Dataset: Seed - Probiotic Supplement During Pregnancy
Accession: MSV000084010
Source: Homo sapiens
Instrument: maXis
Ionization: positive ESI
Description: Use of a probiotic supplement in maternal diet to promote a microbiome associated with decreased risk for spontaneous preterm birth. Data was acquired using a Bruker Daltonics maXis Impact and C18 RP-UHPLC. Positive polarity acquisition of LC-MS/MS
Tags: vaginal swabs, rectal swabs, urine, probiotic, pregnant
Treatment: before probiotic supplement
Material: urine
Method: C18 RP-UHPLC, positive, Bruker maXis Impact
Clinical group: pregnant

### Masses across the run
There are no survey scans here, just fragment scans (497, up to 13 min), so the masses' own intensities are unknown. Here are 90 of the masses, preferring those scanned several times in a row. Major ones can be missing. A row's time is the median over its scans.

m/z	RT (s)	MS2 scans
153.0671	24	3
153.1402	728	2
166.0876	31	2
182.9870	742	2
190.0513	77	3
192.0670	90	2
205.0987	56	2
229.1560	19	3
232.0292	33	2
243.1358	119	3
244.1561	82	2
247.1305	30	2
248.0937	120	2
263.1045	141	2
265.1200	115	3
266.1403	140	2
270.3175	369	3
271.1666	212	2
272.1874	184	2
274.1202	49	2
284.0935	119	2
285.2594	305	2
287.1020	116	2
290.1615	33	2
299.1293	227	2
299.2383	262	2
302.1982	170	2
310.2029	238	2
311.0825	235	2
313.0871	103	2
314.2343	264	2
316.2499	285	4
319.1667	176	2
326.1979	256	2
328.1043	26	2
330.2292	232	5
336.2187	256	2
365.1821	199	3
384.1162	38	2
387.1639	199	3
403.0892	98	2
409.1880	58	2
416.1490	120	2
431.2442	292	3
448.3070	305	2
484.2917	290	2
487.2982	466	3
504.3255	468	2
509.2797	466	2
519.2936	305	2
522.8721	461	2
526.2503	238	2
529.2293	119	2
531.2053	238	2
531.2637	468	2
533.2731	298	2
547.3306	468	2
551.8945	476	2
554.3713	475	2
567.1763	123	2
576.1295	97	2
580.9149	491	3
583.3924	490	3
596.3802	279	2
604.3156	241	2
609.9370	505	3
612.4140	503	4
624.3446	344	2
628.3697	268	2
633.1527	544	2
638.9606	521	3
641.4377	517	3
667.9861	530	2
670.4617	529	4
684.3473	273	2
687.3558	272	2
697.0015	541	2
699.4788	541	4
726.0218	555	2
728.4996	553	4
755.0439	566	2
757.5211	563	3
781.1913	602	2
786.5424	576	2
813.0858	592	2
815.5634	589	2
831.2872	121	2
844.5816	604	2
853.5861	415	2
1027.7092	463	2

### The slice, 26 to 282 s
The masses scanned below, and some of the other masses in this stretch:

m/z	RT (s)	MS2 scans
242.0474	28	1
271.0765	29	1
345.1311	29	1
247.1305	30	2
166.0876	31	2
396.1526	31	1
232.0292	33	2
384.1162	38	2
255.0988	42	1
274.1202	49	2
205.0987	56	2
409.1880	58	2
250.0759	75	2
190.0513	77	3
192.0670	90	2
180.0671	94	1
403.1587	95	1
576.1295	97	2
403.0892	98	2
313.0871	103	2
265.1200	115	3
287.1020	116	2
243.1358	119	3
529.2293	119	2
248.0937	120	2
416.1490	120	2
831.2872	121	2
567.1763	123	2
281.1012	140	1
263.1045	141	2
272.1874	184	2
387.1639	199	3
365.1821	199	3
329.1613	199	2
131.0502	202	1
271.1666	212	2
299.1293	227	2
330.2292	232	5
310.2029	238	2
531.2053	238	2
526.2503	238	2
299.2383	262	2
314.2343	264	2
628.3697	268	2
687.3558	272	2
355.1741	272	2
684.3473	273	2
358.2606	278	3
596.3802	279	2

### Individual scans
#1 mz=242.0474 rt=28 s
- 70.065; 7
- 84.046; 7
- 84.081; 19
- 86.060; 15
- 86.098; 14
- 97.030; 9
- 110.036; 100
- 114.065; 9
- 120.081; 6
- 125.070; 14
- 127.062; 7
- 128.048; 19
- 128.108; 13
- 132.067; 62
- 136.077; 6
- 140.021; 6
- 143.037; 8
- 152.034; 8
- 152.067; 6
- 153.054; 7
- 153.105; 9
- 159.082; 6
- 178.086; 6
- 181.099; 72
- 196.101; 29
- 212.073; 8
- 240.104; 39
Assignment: Likely formula C8H13NO4S ([M+Na]+, ion C8H13NNaO4S+). Another ion of the same compound would help confirm this.
Peak assignments:
- 178.086 C8H13NNaO2+ loss of O2S
- 153.054 C6H10NaO3+ loss of C2H3NOS
- 136.077 C8H10NO+
- 132.067 C5H10NO3+
- 120.081 C8H10N+
- 97.030 C5H5O2+
- 86.098 C5H12N+
- 86.060 C4H8NO+
- 84.081 C5H10N+
- 84.046 C4H6NO+
- 70.065 C4H8N+

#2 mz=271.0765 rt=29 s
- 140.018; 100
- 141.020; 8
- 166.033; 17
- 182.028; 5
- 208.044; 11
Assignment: Likely formula C11H14N2O4S ([M+H]+, ion C11H15N2O4S+). Likely class: Carboxylic acids and derivatives.
Candidates for C11H14N2O4S [M+H]+, with the chance of each:
- 3-(Cystein-S-yl)paracetamol, CC(=O)Nc1ccc(O)c(SCC(N)C(=O)O)c1 (58%)
- something else (42%)
Peak assignments:
- 208.044 C10H10NO2S+ loss of CH5NO2
- 182.028 C8H8NO2S+ loss of C3H7NO2
- 166.033 C8H8NOS+
- 140.018 C6H6NOS+

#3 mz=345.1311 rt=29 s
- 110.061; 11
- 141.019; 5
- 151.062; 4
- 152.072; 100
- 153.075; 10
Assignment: [M+NH4]+ of C14H17NO8: Acetaminophen glucuronide, CC(=O)Nc1ccc(OC2OC(C(=O)O)C(O)C(O)C2O)cc1, or an isomer much like it. Likely class: Organooxygen compounds.
Peak assignments:
- 152.072 C8H10NO2+
- 151.062 C5H11O5+
- 141.019 C6H5O4+
- 110.061 C6H8NO+

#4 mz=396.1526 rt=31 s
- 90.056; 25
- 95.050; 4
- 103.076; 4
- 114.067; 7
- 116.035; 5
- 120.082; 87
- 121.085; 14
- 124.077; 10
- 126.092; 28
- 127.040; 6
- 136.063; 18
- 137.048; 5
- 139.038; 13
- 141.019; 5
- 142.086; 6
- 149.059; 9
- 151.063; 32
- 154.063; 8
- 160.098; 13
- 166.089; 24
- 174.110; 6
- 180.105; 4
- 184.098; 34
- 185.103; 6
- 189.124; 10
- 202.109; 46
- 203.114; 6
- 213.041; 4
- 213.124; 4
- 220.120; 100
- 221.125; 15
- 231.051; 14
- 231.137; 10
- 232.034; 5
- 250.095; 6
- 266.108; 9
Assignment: Likely formula C15H25NO11 ([M+H]+, ion C15H26NO11+).
Candidates for C15H25NO11 [M+H]+, with the chance of each:
- CC(C)(CO)C(O)C(=O)NCCC(=O)OC1OC(C(=O)O)C(O)C(O)C1O (in silico) (17%)
- something else (83%)
Peak assignments:
- 250.095 C9H16NO7+
- 231.051 C9H11O7+
- 220.120 C9H18NO5+
- 213.041 C9H9O6+
- 202.109 C9H16NO4+
- 184.098 C9H14NO3+
- 180.105 C10H14NO2+
- 166.089 C9H12NO2+
- 160.098 C7H14NO3+
- 142.086 C7H12NO2+
- 141.019 C6H5O4+
- 127.040 C6H7O3+
- 126.092 C7H12NO+
- 124.077 C7H10NO+
- 120.082 C8H10N+
- 116.035 C4H6NO3+
- 103.076 C5H11O2+
- 95.050 C6H7O+
- 90.056 C3H8NO2+

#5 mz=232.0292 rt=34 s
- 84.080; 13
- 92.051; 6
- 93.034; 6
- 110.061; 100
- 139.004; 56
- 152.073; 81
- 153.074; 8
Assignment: C8H9NO5S, [M+H]+: Paracetamol sulfate or an isomer (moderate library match). CC(=O)Nc1ccc(OS(=O)(=O)O)cc1.
Peak assignments:
- 152.073 C8H10NO2+ loss of SO3
- 110.061 C6H8NO+
- 93.034 C6H5O+
- 92.051 C6H6N+

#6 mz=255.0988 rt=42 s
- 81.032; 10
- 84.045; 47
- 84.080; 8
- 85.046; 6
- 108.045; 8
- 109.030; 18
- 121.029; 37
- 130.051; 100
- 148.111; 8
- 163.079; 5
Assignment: The ion is C11H15N2O5+. Likely class: Carboxylic acids and derivatives.
Peak assignments:
- 130.051 C5H8NO3+
- 121.029 C7H5O2+
- 109.030 C6H5O2+
- 108.045 C6H6NO+
- 84.045 C4H6NO+

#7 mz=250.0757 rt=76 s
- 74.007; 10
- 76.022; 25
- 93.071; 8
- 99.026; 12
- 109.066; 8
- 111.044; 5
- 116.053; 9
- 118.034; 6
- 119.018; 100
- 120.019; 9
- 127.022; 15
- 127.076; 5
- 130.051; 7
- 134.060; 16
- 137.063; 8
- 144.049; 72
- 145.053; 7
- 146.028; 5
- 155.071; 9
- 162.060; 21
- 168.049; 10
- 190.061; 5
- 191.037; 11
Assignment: Likely formula C9H15NO5S ([M+H]+, ion C9H16NO5S+). Likely class: Carboxylic acids and derivatives.
Candidates for C9H15NO5S [M+H]+, with the chance of each:
- CC(=O)NC(CSCC(C)C(=O)O)C(=O)O (26%)
- 2-(2-acetamido-2-carboxyethyl)sulfanylbutanoic acid, CCC(SCC(NC(C)=O)C(=O)O)C(=O)O (3%)
- CC(=O)NC(CSCCCC(=O)O)C(=O)O (in silico) (3%)
- something else (68%)
Peak assignments:
- 191.037 C7H11O4S+ loss of C2H5NO
- 168.049 C8H10NOS+
- 162.060 C6H12NO2S+ loss of C3H4O3
- 155.071 C8H11O3+ loss of CH5NO2S
- 146.028 C5H8NO2S+
- 144.049 C6H10NOS+
- 137.063 C5H13O2S+
- 134.060 C8H8NO+
- 130.051 C5H8NO3+
- 127.076 C7H11O2+
- 127.022 C6H7OS+
- 119.018 C4H7O2S+
- 118.034 C4H8NOS+
- 116.053 C5H10NS+
- 111.044 C6H7O2+
- 109.066 C7H9O+
- 99.026 C5H7S+
- 93.071 C7H9+
- 76.022 C2H6NS+
- 74.007 C2H4NS+

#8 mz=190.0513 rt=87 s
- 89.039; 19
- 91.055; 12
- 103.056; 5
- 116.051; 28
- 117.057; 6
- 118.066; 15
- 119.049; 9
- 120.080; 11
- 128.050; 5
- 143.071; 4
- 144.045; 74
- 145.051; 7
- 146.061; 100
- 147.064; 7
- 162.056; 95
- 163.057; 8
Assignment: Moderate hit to 1-oxo-1,2-dihydroisoquinoline-3-carboxylic acid, O=C(O)c1cc2ccccc2c(=O)[nH]1; C10H7NO3 as [M+H]+. The formula is firmer than the structure.
Peak assignments:
- 162.056 C9H8NO2+ loss of CO
- 146.061 C9H8NO+ loss of CO2
- 144.045 C9H6NO+ loss of CH2O2
- 118.066 C8H8N+ loss of C2O3
- 116.051 C8H6N+ loss of C2H2O3
- 91.055 C7H7+ loss of C3HNO3
- 89.039 C7H5+

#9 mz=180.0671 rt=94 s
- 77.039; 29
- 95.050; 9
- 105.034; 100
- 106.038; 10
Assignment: The ion is C9H10NO3+. Likely class: Benzene and substituted derivatives.
Peak assignments:
- 105.034 C7H5O+ loss of C2H5NO2
- 95.050 C6H7O+ loss of C3H3NO2
- 77.039 C6H5+

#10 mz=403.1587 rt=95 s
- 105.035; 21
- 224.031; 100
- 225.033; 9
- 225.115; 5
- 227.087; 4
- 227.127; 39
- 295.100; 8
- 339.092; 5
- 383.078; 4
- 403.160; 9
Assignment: Ion formula probably C16H28NaO10+. Another ion of the same compound would help confirm this.
Peak assignments:
- 403.160 C16H28NaO10+ precursor
- 295.100 C9H20NaO9+
- 227.127 C10H20NaO4+
- 225.115 C12H17O4+
- 105.035 C7H5O+

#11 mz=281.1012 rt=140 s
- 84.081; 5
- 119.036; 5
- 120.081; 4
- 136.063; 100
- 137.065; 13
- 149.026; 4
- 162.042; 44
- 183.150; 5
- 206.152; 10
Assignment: Likely formula C10H12N6O4 ([M+H]+, ion C10H13N6O4+).
Peak assignments:
- 162.042 C6H4N5O+
- 119.036 C5H3N4+
- 84.081 C5H10N+

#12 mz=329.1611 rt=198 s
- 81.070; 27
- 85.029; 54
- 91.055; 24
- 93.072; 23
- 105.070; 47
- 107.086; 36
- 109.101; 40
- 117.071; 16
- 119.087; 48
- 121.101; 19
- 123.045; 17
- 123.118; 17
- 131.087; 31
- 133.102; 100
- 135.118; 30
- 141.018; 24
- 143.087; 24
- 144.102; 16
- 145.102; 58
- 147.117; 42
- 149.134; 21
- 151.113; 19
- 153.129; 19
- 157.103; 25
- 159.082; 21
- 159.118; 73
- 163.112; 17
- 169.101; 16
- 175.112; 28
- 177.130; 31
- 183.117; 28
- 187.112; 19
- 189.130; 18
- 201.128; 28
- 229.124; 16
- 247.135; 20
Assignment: The ion is C16H25O7+.
Peak assignments:
- 247.135 C15H19O3+
- 229.124 C15H17O2+
- 201.128 C14H17O+
- 189.130 C13H17O+
- 187.112 C13H15O+
- 183.117 C14H15+
- 177.130 C12H17O+
- 175.112 C12H15O+
- 169.101 C13H13+
- 163.112 C11H15O+
- 159.118 C12H15+
- 159.082 C11H11O+
- 157.103 C12H13+
- 153.129 C10H17O+
- 151.113 C10H15O+
- 149.134 C11H17+
- 147.117 C11H15+
- 145.102 C11H13+
- 143.087 C11H11+
- 135.118 C10H15+
- 133.102 C10H13+
- 131.087 C10H11+
- 123.118 C9H15+
- 123.045 C7H7O2+
- 121.101 C9H13+
- 119.087 C9H11+
- 117.071 C9H9+
- 109.101 C8H13+
- 107.086 C8H11+
- 105.070 C8H9+
- 93.072 C7H9+
- 91.055 C7H7+
- 85.029 C4H5O2+
- 81.070 C6H9+

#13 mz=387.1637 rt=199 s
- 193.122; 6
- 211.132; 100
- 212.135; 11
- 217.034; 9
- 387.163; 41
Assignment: Likely formula C16H28O9 ([M+Na]+, ion C16H28NaO9+).
Peak assignments:
- 387.163 C16H28NaO9+ precursor
- 211.132 C10H20NaO3+
- 193.122 C10H18NaO2+

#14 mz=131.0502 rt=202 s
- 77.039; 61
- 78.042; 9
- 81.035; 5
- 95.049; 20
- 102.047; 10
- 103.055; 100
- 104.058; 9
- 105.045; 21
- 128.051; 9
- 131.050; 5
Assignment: The ion is C9H7O+.
Peak assignments:
- 131.050 C9H7O+ precursor
- 103.055 C8H7+ loss of CO
- 81.035 C5H5O+ loss of C4H2
- 77.039 C6H5+ loss of C3H2O

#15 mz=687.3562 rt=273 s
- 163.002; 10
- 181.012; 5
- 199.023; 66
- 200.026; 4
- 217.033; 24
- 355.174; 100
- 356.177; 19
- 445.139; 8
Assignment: Ion formula probably C32H56NaO14+. Likely class: Organooxygen compounds.
Peak assignments:
- 217.033 C6H10NaO7+
- 199.023 C6H8NaO6+
- 181.012 C6H6NaO5+
- 163.002 C6H4NaO4+

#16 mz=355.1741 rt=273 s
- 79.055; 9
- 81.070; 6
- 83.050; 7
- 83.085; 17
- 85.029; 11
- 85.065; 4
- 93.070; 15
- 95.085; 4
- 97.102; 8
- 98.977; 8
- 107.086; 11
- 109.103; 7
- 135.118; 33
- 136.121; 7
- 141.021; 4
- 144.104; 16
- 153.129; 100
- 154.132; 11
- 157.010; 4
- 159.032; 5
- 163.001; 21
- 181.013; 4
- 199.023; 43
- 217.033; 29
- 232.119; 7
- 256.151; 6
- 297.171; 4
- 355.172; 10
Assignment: Ion formula probably C16H28NaO7+.
Candidates for C16H28O7 [M+Na]+, with the chance of each:
- CC1CCC(C(C)C)C(OC2OC(C(=O)O)C(O)C(O)C2O)C1 (35%)
- something else (65%)
Peak assignments:
- 355.172 C16H28NaO7+ precursor
- 217.033 C6H10NaO7+
- 199.023 C6H8NaO6+
- 153.129 C10H17O+
- 135.118 C10H15+
- 109.103 C8H13+
- 107.086 C8H11+
- 97.102 C7H13+
- 95.085 C7H11+
- 93.070 C7H9+
- 85.065 C5H9O+
- 85.029 C4H5O2+
- 83.085 C6H11+
- 83.050 C5H7O+
- 81.070 C6H9+
- 79.055 C6H7+

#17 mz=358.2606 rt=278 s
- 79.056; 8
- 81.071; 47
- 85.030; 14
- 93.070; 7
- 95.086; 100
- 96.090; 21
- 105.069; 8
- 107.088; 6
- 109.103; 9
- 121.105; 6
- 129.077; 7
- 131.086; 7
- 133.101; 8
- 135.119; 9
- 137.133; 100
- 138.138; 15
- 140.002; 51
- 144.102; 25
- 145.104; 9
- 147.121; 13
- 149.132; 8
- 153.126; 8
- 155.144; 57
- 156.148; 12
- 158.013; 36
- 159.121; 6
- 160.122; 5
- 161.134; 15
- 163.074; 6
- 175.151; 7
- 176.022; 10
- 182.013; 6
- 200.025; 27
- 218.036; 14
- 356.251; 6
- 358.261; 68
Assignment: Likely formula C19H35NO5 ([M+H]+, ion C19H36NO5+).
Peak assignments:
- 358.261 C19H36NO5+ precursor
- 161.134 C12H17+
- 155.144 C10H19O+
- 144.102 C7H14NO2+
- 137.133 C10H17+
- 135.119 C10H15+
- 133.101 C10H13+
- 131.086 C10H11+
- 109.103 C8H13+
- 105.069 C8H9+
- 95.086 C7H11+
- 93.070 C7H9+
- 85.030 C4H5O2+
- 81.071 C6H9+
- 79.056 C6H7+

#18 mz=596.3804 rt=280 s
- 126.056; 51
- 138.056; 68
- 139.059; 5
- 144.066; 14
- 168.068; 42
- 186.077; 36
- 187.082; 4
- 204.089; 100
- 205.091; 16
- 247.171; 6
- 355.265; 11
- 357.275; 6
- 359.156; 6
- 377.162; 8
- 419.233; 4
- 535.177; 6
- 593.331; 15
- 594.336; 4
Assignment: [M+H]+ of C32H53NO9; a weak lead is CC(=O)NC1C(OC2CC3C4CCC(C(C)CCC(=O)O)C4(C)CCC3C3(C)CCC(O)CC23)OC(CO)C(O)C1O or something close to it. Likely class: Steroids and steroid derivatives.
Candidates for C32H53NO9 [M+H]+, with the chance of each:
- CC(=O)NC1C(OC2CC3C4CCC(C(C)CCC(=O)O)C4(C)CCC3C3(C)CCC(O)CC23)OC(CO)C(O)C1O (11%)
- CC(=O)NC1C(OC2CCC3(C)C(C2)CC(O)C2C3CCC3(C)C(C(C)CCC(=O)O)CCC23)OC(CO)C(O)C1O (8%)
- CC(=O)NC1C(OC2CC3CC(O)CCC3(C)C3CCC4(C)C(C(C)CCC(=O)O)CCC4C23)OC(CO)C(O)C1O (5%)
- CC(=O)NC1C(OC2CCC3(C)C(CCC4C3CC(O)C3(C)C(C(C)CCC(=O)O)CCC43)C2)OC(CO)C(O)C1O (5%)
- CC(=O)NC1C(OC2CCC3(C)C(C2)C(O)CC2C4CCC(C(C)CCC(=O)O)C4(C)CCC23)OC(CO)C(O)C1O (4%)
- something else (67%)
Peak assignments:
- 355.265 C24H35O2+
- 247.171 C16H23O2+
- 204.089 C8H14NO5+
- 186.077 C8H12NO4+
- 168.068 C8H10NO3+
- 144.066 C6H10NO3+
- 138.056 C7H8NO2+
- 126.056 C6H8NO2+

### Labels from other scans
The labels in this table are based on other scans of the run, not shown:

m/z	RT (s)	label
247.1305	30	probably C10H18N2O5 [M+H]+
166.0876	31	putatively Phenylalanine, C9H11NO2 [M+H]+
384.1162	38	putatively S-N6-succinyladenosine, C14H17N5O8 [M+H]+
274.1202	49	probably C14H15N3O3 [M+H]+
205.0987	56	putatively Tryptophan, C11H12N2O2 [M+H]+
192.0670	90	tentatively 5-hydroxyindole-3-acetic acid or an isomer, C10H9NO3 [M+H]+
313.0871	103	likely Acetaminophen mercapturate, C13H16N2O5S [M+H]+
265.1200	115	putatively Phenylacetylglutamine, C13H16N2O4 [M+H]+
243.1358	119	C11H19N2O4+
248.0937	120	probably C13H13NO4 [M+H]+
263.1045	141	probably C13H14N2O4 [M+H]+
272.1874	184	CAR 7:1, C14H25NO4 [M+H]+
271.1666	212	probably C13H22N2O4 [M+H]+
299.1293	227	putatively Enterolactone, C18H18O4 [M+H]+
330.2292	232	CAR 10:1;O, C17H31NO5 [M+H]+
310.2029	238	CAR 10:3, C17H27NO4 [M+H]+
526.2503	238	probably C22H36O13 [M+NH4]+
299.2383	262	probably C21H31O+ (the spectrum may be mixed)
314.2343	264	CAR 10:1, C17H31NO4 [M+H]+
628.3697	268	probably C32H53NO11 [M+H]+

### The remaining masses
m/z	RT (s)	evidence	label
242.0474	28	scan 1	probably C8H13NO4S [M+Na]+
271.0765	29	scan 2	probably C11H14N2O4S [M+H]+
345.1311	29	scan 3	Acetaminophen glucuronide or an isomer, C14H17NO8 [M+NH4]+
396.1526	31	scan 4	probably C15H25NO11 [M+H]+
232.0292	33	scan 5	tentatively Paracetamol sulfate or an isomer, C8H9NO5S [M+H]+
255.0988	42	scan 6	C11H15N2O5+
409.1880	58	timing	probably [2M+H]+ of the molecule that gives 205.0987 (putatively Tryptophan)
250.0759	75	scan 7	probably C9H15NO5S [M+H]+
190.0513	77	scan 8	tentatively 1-oxo-1,2-dihydroisoquinoline-3-carboxylic acid or an isomer, C10H7NO3 [M+H]+
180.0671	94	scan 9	C9H10NO3+
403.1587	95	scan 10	tentatively C16H28NaO10+
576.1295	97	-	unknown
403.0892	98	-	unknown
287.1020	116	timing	probably [M+Na]+ of the molecule that gives 265.1200 (putatively Phenylacetylglutamine)
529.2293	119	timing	probably [2M+H]+ of the molecule that gives 265.1200 (putatively Phenylacetylglutamine)
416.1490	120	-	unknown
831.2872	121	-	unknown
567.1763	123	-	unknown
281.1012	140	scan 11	probably C10H12N6O4 [M+H]+
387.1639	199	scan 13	probably C16H28O9 [M+Na]+
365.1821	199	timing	probably [M+H]+ of the molecule that gives 387.1639 (C16H28O9)
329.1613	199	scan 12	C16H25O7+
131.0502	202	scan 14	C9H7O+
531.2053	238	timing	probably [M+Na]+ of the molecule that gives 526.2503 (C22H36O13)
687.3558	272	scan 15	tentatively C32H56NaO14+
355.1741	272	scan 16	tentatively C16H28NaO7+
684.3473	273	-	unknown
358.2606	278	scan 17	probably C19H35NO5 [M+H]+
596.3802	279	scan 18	tentatively CC(=O)NC1C(OC2CC3C4CCC(C(C)CCC(=O)O)C4(C)CCC3C3(C)CCC(O)CC23)OC(CO)C(O)C1O or an isomer, C32H53NO9 [M+H]+

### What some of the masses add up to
- At 56 s, 2 masses probably come from one molecule, putatively Tryptophan (C11H12N2O2): 205.0987 [M+H]+ and 409.1880 [2M+H]+.
- At 115 s, 3 masses probably come from one molecule, putatively Phenylacetylglutamine (C13H16N2O4): 265.1200 [M+H]+, 287.1020 [M+Na]+ and 529.2293 [2M+H]+.
- At 199 s, 2 masses probably come from one molecule, C16H28O9: 387.1639 [M+Na]+ and 365.1821 [M+H]+.
- At 238 s, 2 masses probably come from one molecule, C22H36O13: 526.2503 [M+NH4]+ and 531.2053 [M+Na]+.